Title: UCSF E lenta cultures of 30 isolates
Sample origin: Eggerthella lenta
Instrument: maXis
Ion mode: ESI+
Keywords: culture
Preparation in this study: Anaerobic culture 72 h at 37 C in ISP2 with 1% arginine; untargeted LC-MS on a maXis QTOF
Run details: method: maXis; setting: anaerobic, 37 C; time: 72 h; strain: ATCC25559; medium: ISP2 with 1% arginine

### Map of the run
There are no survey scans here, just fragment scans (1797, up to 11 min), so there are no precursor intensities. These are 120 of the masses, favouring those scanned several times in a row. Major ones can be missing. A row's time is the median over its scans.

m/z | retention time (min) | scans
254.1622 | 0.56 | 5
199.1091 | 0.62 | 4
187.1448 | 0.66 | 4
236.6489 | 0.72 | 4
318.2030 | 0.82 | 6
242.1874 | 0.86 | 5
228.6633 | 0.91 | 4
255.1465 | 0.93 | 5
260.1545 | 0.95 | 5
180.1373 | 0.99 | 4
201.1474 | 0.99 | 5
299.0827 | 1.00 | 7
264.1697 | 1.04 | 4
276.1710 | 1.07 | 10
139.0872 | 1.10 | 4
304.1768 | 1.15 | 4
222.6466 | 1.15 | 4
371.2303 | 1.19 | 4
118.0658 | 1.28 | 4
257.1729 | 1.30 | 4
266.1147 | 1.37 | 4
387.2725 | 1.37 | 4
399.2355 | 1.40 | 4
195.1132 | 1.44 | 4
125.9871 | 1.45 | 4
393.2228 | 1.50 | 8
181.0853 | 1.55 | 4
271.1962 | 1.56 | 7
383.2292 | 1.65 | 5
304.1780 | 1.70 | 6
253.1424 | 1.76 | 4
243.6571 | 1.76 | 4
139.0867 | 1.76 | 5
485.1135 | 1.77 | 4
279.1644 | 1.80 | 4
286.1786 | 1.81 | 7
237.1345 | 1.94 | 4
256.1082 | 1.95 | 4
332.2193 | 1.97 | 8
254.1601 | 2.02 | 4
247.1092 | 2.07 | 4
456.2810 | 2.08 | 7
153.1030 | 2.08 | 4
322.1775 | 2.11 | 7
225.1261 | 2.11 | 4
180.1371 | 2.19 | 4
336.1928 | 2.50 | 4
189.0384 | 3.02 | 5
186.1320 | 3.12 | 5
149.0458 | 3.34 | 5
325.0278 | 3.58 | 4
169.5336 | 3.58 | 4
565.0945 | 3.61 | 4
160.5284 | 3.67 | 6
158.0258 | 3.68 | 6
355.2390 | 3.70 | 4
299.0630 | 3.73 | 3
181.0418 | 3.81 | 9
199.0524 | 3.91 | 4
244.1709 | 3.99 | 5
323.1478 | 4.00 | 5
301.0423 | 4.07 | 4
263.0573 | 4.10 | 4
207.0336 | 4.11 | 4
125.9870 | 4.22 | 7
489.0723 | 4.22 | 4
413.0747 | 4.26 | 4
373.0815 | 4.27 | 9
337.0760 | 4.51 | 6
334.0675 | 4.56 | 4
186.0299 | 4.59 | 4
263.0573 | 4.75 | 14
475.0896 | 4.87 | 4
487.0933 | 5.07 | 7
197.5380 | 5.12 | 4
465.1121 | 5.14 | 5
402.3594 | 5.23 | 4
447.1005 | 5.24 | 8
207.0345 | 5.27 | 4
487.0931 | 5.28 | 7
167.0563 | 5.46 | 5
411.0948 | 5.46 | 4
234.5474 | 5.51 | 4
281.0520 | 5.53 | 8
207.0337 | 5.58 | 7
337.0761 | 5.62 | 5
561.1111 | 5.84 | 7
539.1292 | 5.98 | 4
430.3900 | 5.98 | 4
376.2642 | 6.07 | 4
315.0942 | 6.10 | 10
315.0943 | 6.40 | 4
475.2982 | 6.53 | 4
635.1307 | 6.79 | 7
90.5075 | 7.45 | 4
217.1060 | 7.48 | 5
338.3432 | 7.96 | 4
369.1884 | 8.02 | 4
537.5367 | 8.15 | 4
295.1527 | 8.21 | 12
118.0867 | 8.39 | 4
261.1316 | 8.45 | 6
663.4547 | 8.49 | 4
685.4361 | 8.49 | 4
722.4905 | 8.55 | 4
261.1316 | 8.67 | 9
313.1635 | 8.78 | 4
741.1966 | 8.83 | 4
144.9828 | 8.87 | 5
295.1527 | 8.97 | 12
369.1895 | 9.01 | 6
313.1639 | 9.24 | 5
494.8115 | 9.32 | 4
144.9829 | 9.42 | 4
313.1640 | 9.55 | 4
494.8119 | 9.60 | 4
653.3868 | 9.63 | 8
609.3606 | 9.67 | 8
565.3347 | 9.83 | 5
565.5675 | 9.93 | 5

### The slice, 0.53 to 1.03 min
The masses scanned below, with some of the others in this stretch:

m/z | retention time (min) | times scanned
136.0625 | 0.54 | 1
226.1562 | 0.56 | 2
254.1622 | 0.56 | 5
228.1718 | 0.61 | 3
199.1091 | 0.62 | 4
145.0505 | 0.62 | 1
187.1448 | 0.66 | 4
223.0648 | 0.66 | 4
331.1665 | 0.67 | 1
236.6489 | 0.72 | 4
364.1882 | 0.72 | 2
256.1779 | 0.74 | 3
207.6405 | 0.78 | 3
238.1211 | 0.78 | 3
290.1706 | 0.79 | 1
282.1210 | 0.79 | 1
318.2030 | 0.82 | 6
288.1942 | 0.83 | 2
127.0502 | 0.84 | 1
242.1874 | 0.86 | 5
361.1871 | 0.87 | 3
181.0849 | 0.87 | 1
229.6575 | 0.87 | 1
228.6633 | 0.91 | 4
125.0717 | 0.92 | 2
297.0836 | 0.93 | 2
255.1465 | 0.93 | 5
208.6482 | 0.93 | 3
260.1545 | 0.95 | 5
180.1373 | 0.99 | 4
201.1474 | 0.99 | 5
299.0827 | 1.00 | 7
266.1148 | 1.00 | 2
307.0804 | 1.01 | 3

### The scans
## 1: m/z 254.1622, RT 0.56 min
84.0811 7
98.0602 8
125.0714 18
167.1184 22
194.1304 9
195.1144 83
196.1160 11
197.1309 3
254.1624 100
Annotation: [M+H]+ of C11H19N5O2; a weak lead is Verpacamide A, NC(N)=NCCCC1NC(=O)C2CCCN2C1=O or something close to it. Estimated probability 0.65. Class: Carboxylic acids and derivatives.
Annotated peaks:
m/z 84.0811 C5H10N+
m/z 98.0602 C5H8NO+
m/z 125.0714 C6H9N2O+
m/z 167.1184 C9H15N2O+
m/z 194.1304 C10H16N3O+
m/z 195.1144 C10H15N2O2+
m/z 254.1624 precursor

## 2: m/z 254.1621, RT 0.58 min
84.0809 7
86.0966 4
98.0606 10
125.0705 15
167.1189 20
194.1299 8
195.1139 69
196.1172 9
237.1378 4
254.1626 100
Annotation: [M+H]+ of C11H19N5O2; a weak lead is Verpacamide A, NC(N)=NCCCC1NC(=O)C2CCCN2C1=O or something close to it. Estimated probability 0.65. Class: Carboxylic acids and derivatives.
Annotated peaks:
m/z 84.0809 C5H10N+
m/z 86.0966 C5H12N+
m/z 98.0606 C5H8NO+
m/z 125.0705 C6H9N2O+
m/z 167.1189 C9H15N2O+
m/z 194.1299 C10H16N3O+
m/z 195.1139 C10H15N2O2+
m/z 254.1626 precursor

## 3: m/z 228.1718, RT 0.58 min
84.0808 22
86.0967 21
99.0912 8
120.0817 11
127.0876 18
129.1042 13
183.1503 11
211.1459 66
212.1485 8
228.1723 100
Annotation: Ion C11H22N3O2+, likely [M+H]+ of C11H21N3O2; structure open.

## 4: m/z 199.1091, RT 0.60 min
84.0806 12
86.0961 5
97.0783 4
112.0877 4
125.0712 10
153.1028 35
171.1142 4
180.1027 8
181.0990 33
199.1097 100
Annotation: Neutral losses: H2O to 181.0990, CO to 171.1142, CH2O2 to 153.1028. Small ions: 153.1028 C8H13N2O+, 86.0961 C5H12N+, 84.0806 C5H10N+. Often a marker: 86.0961 (leucine or isoleucine immonium), 84.0806 (lysine or pipecolate immonium); isomers are possible.

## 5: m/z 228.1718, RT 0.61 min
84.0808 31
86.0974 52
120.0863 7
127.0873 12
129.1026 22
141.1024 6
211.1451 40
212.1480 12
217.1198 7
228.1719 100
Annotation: Ion C11H22N3O2+, likely [M+H]+ of C11H21N3O2; structure open. Estimated probability 0.73.
Possible structures for C11H21N3O2 [M+H]+ (probability):
CC(C)CC1NC(=O)C(CCCN)NC1=O (in silico) (0.06)
3-(4-aminobutyl)-6-propan-2-ylpiperazine-2,5-dione, CC(C)C1NC(=O)C(CCCCN)NC1=O (in silico) (0.04)
none of these (0.90)
Annotated peaks:
m/z 84.0808 C5H10N+
m/z 86.0974 C5H12N+
m/z 127.0873 C6H11N2O+
m/z 129.1026 C6H13N2O+
m/z 141.1024 C7H13N2O+
m/z 211.1451 C11H19N2O2+
m/z 228.1719 precursor

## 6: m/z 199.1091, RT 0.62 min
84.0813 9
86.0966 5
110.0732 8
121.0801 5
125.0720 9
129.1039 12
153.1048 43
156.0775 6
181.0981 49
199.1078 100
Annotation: Ion C9H15N2O3+, likely [M+H]+ of C9H14N2O3; structure open. A better scan would help confirm this. Estimated probability 0.80.
Annotated peaks:
m/z 84.0813 C5H10N+
m/z 86.0966 C5H12N+
m/z 125.0720 C6H9N2O+
m/z 181.0981 C9H13N2O2+
m/z 199.1078 precursor

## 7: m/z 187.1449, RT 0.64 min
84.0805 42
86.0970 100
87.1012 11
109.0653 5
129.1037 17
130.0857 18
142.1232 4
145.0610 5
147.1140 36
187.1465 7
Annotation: Ion C9H19N2O2+, likely [M+H]+ of C9H18N2O2; structure open. Estimated probability 0.78.
Annotated peaks:
m/z 84.0805 C5H10N+
m/z 86.0970 C5H12N+
m/z 109.0653 C7H9O+
m/z 130.0857 C6H12NO2+
m/z 142.1232 C8H16NO+
m/z 147.1140 C6H15N2O2+
m/z 187.1465 precursor

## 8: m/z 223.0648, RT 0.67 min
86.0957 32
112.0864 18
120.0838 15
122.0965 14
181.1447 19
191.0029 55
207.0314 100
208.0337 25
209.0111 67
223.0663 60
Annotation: Small ions: 122.0965 C8H12N+.

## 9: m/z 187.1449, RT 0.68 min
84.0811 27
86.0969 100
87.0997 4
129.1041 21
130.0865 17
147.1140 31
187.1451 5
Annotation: Composition C9H19N2O2+; not identified further. A better scan would help confirm this. Estimated probability 0.95.
Annotated peaks:
m/z 84.0811 C5H10N+
m/z 86.0969 C5H12N+
m/z 130.0865 C6H12NO2+
m/z 147.1140 C6H15N2O2+
m/z 187.1451 precursor

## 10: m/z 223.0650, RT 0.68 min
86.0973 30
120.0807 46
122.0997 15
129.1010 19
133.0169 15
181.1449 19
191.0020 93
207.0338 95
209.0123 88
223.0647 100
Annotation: Small ions: 120.0807 C8H10N+. Often a marker: 120.0807 (phenylalanine immonium); isomers are possible.

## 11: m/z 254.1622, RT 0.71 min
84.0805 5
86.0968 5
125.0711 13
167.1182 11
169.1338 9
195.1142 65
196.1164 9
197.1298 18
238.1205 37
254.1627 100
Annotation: [M+H]+ of C11H19N5O2; a weak lead is Verpacamide A, NC(N)=NCCCC1NC(=O)C2CCCN2C1=O or something close to it. A better scan would help confirm this. Estimated probability 0.55.
Annotated peaks:
m/z 84.0805 C5H10N+
m/z 86.0968 C5H12N+
m/z 125.0711 C6H9N2O+
m/z 167.1182 C9H15N2O+
m/z 169.1338 C9H17N2O+
m/z 195.1142 C10H15N2O2+
m/z 197.1298 C10H17N2O2+
m/z 254.1627 precursor

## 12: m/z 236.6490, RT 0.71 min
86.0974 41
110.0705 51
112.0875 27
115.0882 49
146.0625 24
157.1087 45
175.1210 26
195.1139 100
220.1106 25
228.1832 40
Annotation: No annotation.

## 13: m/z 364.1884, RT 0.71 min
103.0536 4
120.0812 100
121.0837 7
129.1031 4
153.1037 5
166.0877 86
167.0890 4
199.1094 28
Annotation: Ion C18H26N3O5+, likely [M+H]+ of C18H25N3O5; structure open.

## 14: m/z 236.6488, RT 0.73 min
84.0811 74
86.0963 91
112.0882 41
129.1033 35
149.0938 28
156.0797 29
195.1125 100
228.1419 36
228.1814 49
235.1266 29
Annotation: Unassigned.

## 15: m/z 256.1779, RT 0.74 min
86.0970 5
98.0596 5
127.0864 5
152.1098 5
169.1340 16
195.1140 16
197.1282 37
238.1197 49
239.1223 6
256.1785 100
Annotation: Ion C11H22N5O2+, likely [M+H]+ of C11H21N5O2; structure open. Estimated probability 0.75.
Possible structures for C11H21N5O2 [M+H]+ (probability):
CC(C)C1NC(=O)C(CCCNC(=N)N)NC1=O (in silico) (0.17)
none of these (0.83)
Annotated peaks:
m/z 86.0970 C5H12N+
m/z 98.0596 C5H8NO+
m/z 127.0864 C6H11N2O+
m/z 169.1340 C9H17N2O+
m/z 195.1140 C10H15N2O2+
m/z 197.1282 C10H17N2O2+
m/z 256.1785 precursor

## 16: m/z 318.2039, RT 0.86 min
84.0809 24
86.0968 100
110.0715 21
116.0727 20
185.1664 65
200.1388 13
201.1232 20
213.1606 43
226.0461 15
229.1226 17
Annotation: Ion formula probably C14H28N3O5+. Estimated probability 0.54.
Possible structures for C14H27N3O5 [M+H]+ (probability):
Val-Leu-Ser, CC(C)CC(NC(=O)C(N)C(C)C)C(=O)NC(CO)C(=O)O (0.14)
Leu-Val-Ser, CC(C)CC(N)C(=O)NC(C(=O)NC(CO)C(=O)O)C(C)C (0.07)
Val-Ile-Ser, CCC(C)C(NC(=O)C(N)C(C)C)C(=O)NC(CO)C(=O)O (0.06)
Ser-Leu-Val, CC(C)CC(NC(=O)C(N)CO)C(=O)NC(C(=O)O)C(C)C (0.05)
Ile-Val-Ser, CCC(C)C(N)C(=O)NC(C(=O)NC(CO)C(=O)O)C(C)C (0.04)
none of these (0.64)
Annotated peaks:
m/z 84.0809 C5H10N+
m/z 86.0968 C5H12N+
m/z 110.0715 C5H8N3+
m/z 200.1388 C9H18N3O2+
m/z 201.1232 C9H17N2O3+
m/z 213.1606 C11H21N2O2+

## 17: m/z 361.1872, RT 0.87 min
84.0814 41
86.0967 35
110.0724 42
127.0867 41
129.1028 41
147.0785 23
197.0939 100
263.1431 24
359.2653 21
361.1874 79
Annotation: Tentative formulas, best first: C18H25N4O4+, score 0.11. Small ions: 129.1028 C6H13N2O+, 86.0967 C5H12N+, 84.0814 C5H10N+. Often a marker: 86.0967 (leucine or isoleucine immonium), 84.0814 (lysine or pipecolate immonium); isomers are possible.

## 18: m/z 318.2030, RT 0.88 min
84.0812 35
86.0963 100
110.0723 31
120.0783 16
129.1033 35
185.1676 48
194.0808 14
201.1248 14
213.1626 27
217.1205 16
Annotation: Ion formula probably C14H28N3O5+. Estimated probability 0.60.
Possible structures for C14H27N3O5 [M+H]+ (probability):
Leu-Val-Ser, CC(C)CC(N)C(=O)NC(C(=O)NC(CO)C(=O)O)C(C)C (0.14)
Val-Leu-Ser, CC(C)CC(NC(=O)C(N)C(C)C)C(=O)NC(CO)C(=O)O (0.07)
Val-Ile-Ser, CCC(C)C(NC(=O)C(N)C(C)C)C(=O)NC(CO)C(=O)O (0.07)
Ile-Val-Ser, CCC(C)C(N)C(=O)NC(C(=O)NC(CO)C(=O)O)C(C)C (0.06)
none of these (0.66)
Annotated peaks:
m/z 84.0812 C5H10N+
m/z 86.0963 C5H12N+
m/z 110.0723 C5H8N3+
m/z 129.1033 C6H13N2O+
m/z 201.1248 C9H17N2O3+
m/z 217.1205 C12H15N3O+•

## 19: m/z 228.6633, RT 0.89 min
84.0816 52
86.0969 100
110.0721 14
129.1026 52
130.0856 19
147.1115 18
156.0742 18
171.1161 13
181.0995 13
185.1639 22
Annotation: Unassigned.

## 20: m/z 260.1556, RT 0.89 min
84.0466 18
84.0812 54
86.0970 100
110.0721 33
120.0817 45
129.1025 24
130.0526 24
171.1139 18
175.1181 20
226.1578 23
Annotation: No annotation.

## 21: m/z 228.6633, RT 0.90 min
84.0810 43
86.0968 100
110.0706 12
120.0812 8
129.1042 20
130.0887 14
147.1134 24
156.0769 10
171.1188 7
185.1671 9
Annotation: No confident match or formula.

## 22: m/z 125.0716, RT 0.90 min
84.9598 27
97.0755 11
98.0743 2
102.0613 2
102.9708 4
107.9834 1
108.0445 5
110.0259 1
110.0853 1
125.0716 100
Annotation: Composition C6H9N2O+; not identified further. A better scan would help confirm this.

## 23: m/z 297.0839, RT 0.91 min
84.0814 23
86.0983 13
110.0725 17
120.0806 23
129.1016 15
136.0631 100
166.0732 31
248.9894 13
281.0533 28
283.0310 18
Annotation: Small ions: 120.0806 C8H10N+, 84.0814 C5H10N+. Often a marker: 120.0806 (phenylalanine immonium), 84.0814 (lysine or pipecolate immonium); isomers are possible.

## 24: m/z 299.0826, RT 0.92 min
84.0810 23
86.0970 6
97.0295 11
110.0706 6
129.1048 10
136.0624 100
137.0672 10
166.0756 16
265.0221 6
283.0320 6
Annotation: Small ions: 97.0295 C5H5O2+, 86.0970 C5H12N+, 84.0810 C5H10N+. Often a marker: 84.0810 (lysine or pipecolate immonium); isomers are possible.

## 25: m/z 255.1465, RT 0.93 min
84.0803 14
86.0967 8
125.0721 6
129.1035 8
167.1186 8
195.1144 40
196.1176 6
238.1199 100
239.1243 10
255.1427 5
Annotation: Ion C11H19N4O3+, likely [M+H]+ of C11H18N4O3; structure open. Estimated probability 0.74.
Possible structures for C11H18N4O3 [M+H]+ (probability):
NC(=O)NCCCC1NC(=O)C2CCCN2C1=O (in silico) (0.22)
none of these (0.78)
Annotated peaks:
m/z 84.0803 C5H10N+
m/z 86.0967 C5H12N+
m/z 125.0721 C6H9N2O+
m/z 129.1035 C6H13N2O+
m/z 167.1186 C9H15N2O+
m/z 195.1144 C10H15N2O2+
m/z 238.1199 C11H16N3O3+
m/z 255.1427 precursor

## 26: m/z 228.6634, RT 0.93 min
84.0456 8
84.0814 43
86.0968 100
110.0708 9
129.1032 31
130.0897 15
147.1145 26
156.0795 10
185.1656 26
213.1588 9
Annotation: Not annotated.

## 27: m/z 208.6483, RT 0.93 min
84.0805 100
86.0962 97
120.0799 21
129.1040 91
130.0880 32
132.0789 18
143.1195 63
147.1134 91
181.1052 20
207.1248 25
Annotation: Not annotated.

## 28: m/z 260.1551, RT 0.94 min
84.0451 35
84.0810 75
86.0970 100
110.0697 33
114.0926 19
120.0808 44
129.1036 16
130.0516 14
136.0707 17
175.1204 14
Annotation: Small ions: 84.0451 C4H6NO+. Often a marker: 84.0451 (glutamate or glutamine fragment); isomers are possible.

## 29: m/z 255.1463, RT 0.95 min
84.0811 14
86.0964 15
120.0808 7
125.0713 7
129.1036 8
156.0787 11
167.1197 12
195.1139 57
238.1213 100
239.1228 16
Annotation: Ion C11H19N4O3+, likely [M+H]+ of C11H18N4O3; structure open.

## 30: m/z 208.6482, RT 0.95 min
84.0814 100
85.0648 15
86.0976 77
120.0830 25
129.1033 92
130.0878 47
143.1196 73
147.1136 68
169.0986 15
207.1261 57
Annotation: Not annotated.

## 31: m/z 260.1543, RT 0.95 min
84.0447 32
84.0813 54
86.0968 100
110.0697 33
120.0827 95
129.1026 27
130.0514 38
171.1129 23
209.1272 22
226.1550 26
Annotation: Small ions: 86.0968 C5H12N+, 84.0813 C5H10N+, 84.0447 C4H6NO+. Often a marker: 86.0968 (leucine or isoleucine immonium), 84.0813 (lysine or pipecolate immonium), 84.0447 (glutamate or glutamine fragment); isomers are possible.

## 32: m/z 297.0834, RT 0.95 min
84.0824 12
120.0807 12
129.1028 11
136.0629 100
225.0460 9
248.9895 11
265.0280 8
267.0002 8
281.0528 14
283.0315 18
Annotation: Small ions: 129.1028 C6H13N2O+, 120.0807 C8H10N+.

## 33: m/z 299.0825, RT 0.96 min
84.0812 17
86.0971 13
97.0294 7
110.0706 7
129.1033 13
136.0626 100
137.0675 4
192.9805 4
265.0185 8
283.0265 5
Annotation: Tentative formulas, best first: C11H15N4O4S+, score 0.09. Small ions: 129.1033 C6H13N2O+, 97.0294 C5H5O2+, 86.0971 C5H12N+, 84.0812 C5H10N+. Often a marker: 84.0812 (lysine or pipecolate immonium); isomers are possible.

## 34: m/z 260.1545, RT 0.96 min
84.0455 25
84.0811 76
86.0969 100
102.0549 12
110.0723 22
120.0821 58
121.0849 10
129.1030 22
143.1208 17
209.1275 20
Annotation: Small ions: 129.1030 C6H13N2O+, 86.0969 C5H12N+, 84.0811 C5H10N+, 84.0455 C4H6NO+. Often a marker: 86.0969 (leucine or isoleucine immonium), 84.0811 (lysine or pipecolate immonium), 84.0455 (glutamate or glutamine fragment); isomers are possible.

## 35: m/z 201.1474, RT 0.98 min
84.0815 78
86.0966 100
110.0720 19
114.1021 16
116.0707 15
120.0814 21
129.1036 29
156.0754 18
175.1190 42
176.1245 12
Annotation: Unknown.

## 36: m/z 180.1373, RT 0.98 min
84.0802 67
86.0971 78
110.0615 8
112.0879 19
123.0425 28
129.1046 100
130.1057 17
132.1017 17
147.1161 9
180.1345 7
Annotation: Small ions: 86.0971 C5H12N+, 84.0802 C5H10N+. Often a marker: 86.0971 (leucine or isoleucine immonium), 84.0802 (lysine or pipecolate immonium); isomers are possible.

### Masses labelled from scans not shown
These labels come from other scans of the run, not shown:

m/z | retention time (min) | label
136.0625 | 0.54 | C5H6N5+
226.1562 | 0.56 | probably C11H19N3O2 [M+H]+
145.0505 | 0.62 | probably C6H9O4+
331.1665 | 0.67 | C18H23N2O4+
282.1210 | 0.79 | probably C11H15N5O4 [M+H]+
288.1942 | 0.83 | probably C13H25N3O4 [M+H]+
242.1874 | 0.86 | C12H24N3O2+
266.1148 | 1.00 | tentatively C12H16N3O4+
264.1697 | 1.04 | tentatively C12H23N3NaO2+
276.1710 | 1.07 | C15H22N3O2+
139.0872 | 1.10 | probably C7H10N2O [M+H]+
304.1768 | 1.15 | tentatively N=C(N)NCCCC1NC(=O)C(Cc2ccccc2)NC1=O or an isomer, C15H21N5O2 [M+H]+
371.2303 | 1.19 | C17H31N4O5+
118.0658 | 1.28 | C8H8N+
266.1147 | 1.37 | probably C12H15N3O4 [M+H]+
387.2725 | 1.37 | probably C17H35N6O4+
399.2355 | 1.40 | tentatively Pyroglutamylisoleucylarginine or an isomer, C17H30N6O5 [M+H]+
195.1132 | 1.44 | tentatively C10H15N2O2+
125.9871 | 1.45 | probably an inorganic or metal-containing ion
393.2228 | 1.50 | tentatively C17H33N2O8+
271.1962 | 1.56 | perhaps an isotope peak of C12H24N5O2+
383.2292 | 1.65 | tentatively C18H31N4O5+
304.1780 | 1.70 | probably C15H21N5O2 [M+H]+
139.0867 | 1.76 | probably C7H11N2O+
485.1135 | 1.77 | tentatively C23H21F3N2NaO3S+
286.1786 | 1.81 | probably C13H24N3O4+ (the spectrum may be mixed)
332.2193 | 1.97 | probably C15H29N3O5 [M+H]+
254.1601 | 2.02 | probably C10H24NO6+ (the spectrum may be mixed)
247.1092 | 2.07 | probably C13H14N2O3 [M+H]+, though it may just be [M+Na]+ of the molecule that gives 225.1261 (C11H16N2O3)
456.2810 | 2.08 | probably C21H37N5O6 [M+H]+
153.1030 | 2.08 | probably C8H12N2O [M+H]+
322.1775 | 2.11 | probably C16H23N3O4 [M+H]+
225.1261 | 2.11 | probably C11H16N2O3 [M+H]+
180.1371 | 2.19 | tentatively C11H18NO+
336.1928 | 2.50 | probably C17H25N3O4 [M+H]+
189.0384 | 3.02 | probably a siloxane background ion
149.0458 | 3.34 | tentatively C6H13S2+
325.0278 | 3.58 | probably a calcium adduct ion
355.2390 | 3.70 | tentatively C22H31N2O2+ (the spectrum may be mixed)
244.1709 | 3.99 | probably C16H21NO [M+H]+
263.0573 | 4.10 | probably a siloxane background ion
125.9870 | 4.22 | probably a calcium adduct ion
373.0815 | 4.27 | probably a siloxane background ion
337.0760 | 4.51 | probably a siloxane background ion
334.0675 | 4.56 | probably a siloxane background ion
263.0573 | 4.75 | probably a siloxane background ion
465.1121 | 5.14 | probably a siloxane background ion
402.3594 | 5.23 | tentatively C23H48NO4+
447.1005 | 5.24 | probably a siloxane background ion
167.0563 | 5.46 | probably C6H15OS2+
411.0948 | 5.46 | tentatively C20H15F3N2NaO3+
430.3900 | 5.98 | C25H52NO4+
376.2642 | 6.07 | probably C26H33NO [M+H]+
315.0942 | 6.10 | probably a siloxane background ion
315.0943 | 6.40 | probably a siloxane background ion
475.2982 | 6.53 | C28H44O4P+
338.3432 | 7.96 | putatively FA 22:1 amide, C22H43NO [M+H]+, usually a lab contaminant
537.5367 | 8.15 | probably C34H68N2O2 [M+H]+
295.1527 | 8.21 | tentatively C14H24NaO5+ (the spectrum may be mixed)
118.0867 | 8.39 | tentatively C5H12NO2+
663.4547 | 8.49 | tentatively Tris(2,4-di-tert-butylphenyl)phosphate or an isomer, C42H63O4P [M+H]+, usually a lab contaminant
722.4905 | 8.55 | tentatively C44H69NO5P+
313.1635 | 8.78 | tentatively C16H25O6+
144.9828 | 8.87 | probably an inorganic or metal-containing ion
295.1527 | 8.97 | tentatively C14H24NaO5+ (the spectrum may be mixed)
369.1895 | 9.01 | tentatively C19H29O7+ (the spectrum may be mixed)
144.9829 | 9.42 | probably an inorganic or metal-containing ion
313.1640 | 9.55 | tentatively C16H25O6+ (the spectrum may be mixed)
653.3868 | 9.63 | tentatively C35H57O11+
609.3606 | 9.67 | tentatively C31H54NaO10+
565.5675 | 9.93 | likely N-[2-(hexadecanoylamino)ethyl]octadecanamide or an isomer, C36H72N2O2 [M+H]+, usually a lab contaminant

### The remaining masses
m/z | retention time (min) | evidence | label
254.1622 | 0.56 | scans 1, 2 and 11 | tentatively Verpacamide A or an isomer, C11H19N5O2 [M+H]+
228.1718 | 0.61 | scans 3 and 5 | probably C11H21N3O2 [M+H]+
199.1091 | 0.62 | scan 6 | probably C9H14N2O3 [M+H]+
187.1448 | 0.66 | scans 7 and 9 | probably C9H18N2O2 [M+H]+
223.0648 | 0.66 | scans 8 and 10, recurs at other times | unknown (perhaps background, or a peak's tail)
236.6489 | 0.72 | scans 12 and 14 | unknown
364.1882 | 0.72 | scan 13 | probably C18H25N3O5 [M+H]+
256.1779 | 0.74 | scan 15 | probably C11H21N5O2 [M+H]+
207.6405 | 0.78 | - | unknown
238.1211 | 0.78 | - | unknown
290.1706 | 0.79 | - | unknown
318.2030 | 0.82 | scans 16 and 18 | tentatively C14H28N3O5+
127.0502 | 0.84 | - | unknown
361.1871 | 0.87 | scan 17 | unknown
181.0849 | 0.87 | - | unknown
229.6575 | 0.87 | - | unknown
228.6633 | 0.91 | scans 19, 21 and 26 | unknown
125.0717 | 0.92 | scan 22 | probably C6H9N2O+
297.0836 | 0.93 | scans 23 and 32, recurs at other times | unknown (perhaps background, or a peak's tail)
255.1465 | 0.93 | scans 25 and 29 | probably C11H18N4O3 [M+H]+
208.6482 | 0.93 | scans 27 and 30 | unknown
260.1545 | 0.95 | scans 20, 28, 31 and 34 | unknown
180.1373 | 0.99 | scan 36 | unknown
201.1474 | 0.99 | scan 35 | unknown
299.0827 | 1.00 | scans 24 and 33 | unknown
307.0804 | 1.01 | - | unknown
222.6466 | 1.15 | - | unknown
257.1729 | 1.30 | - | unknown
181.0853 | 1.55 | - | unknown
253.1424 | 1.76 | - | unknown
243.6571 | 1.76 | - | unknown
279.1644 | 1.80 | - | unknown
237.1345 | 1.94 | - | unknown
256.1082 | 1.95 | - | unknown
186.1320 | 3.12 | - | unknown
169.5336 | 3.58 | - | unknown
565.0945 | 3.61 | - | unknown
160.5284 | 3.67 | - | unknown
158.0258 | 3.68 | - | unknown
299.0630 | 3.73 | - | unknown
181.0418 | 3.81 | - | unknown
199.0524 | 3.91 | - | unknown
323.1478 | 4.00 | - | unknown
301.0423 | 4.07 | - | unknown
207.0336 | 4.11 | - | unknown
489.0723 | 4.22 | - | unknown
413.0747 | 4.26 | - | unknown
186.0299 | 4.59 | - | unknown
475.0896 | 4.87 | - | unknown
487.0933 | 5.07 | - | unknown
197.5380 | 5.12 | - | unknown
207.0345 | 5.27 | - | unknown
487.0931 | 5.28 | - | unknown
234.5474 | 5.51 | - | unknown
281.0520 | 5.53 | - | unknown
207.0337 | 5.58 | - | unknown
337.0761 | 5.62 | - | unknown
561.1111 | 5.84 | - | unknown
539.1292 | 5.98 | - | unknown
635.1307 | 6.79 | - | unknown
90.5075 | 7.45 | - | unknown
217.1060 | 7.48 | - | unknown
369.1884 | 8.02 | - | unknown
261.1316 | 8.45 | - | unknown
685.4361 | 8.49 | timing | probably [M+Na]+ of the molecule that gives 663.4547 (tentatively Tris(2,4-di-tert-butylphenyl)phosphate or an isomer), usually a lab contaminant
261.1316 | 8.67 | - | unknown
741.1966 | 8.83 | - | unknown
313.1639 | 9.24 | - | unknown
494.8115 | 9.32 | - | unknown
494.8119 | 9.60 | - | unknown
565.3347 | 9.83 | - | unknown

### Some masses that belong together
- At 8.49 min, 2 masses probably come from one molecule, tentatively Tris(2,4-di-tert-butylphenyl)phosphate or an isomer (C42H63O4P), usually a lab contaminant: 663.4547 [M+H]+ and 685.4361 [M+Na]+.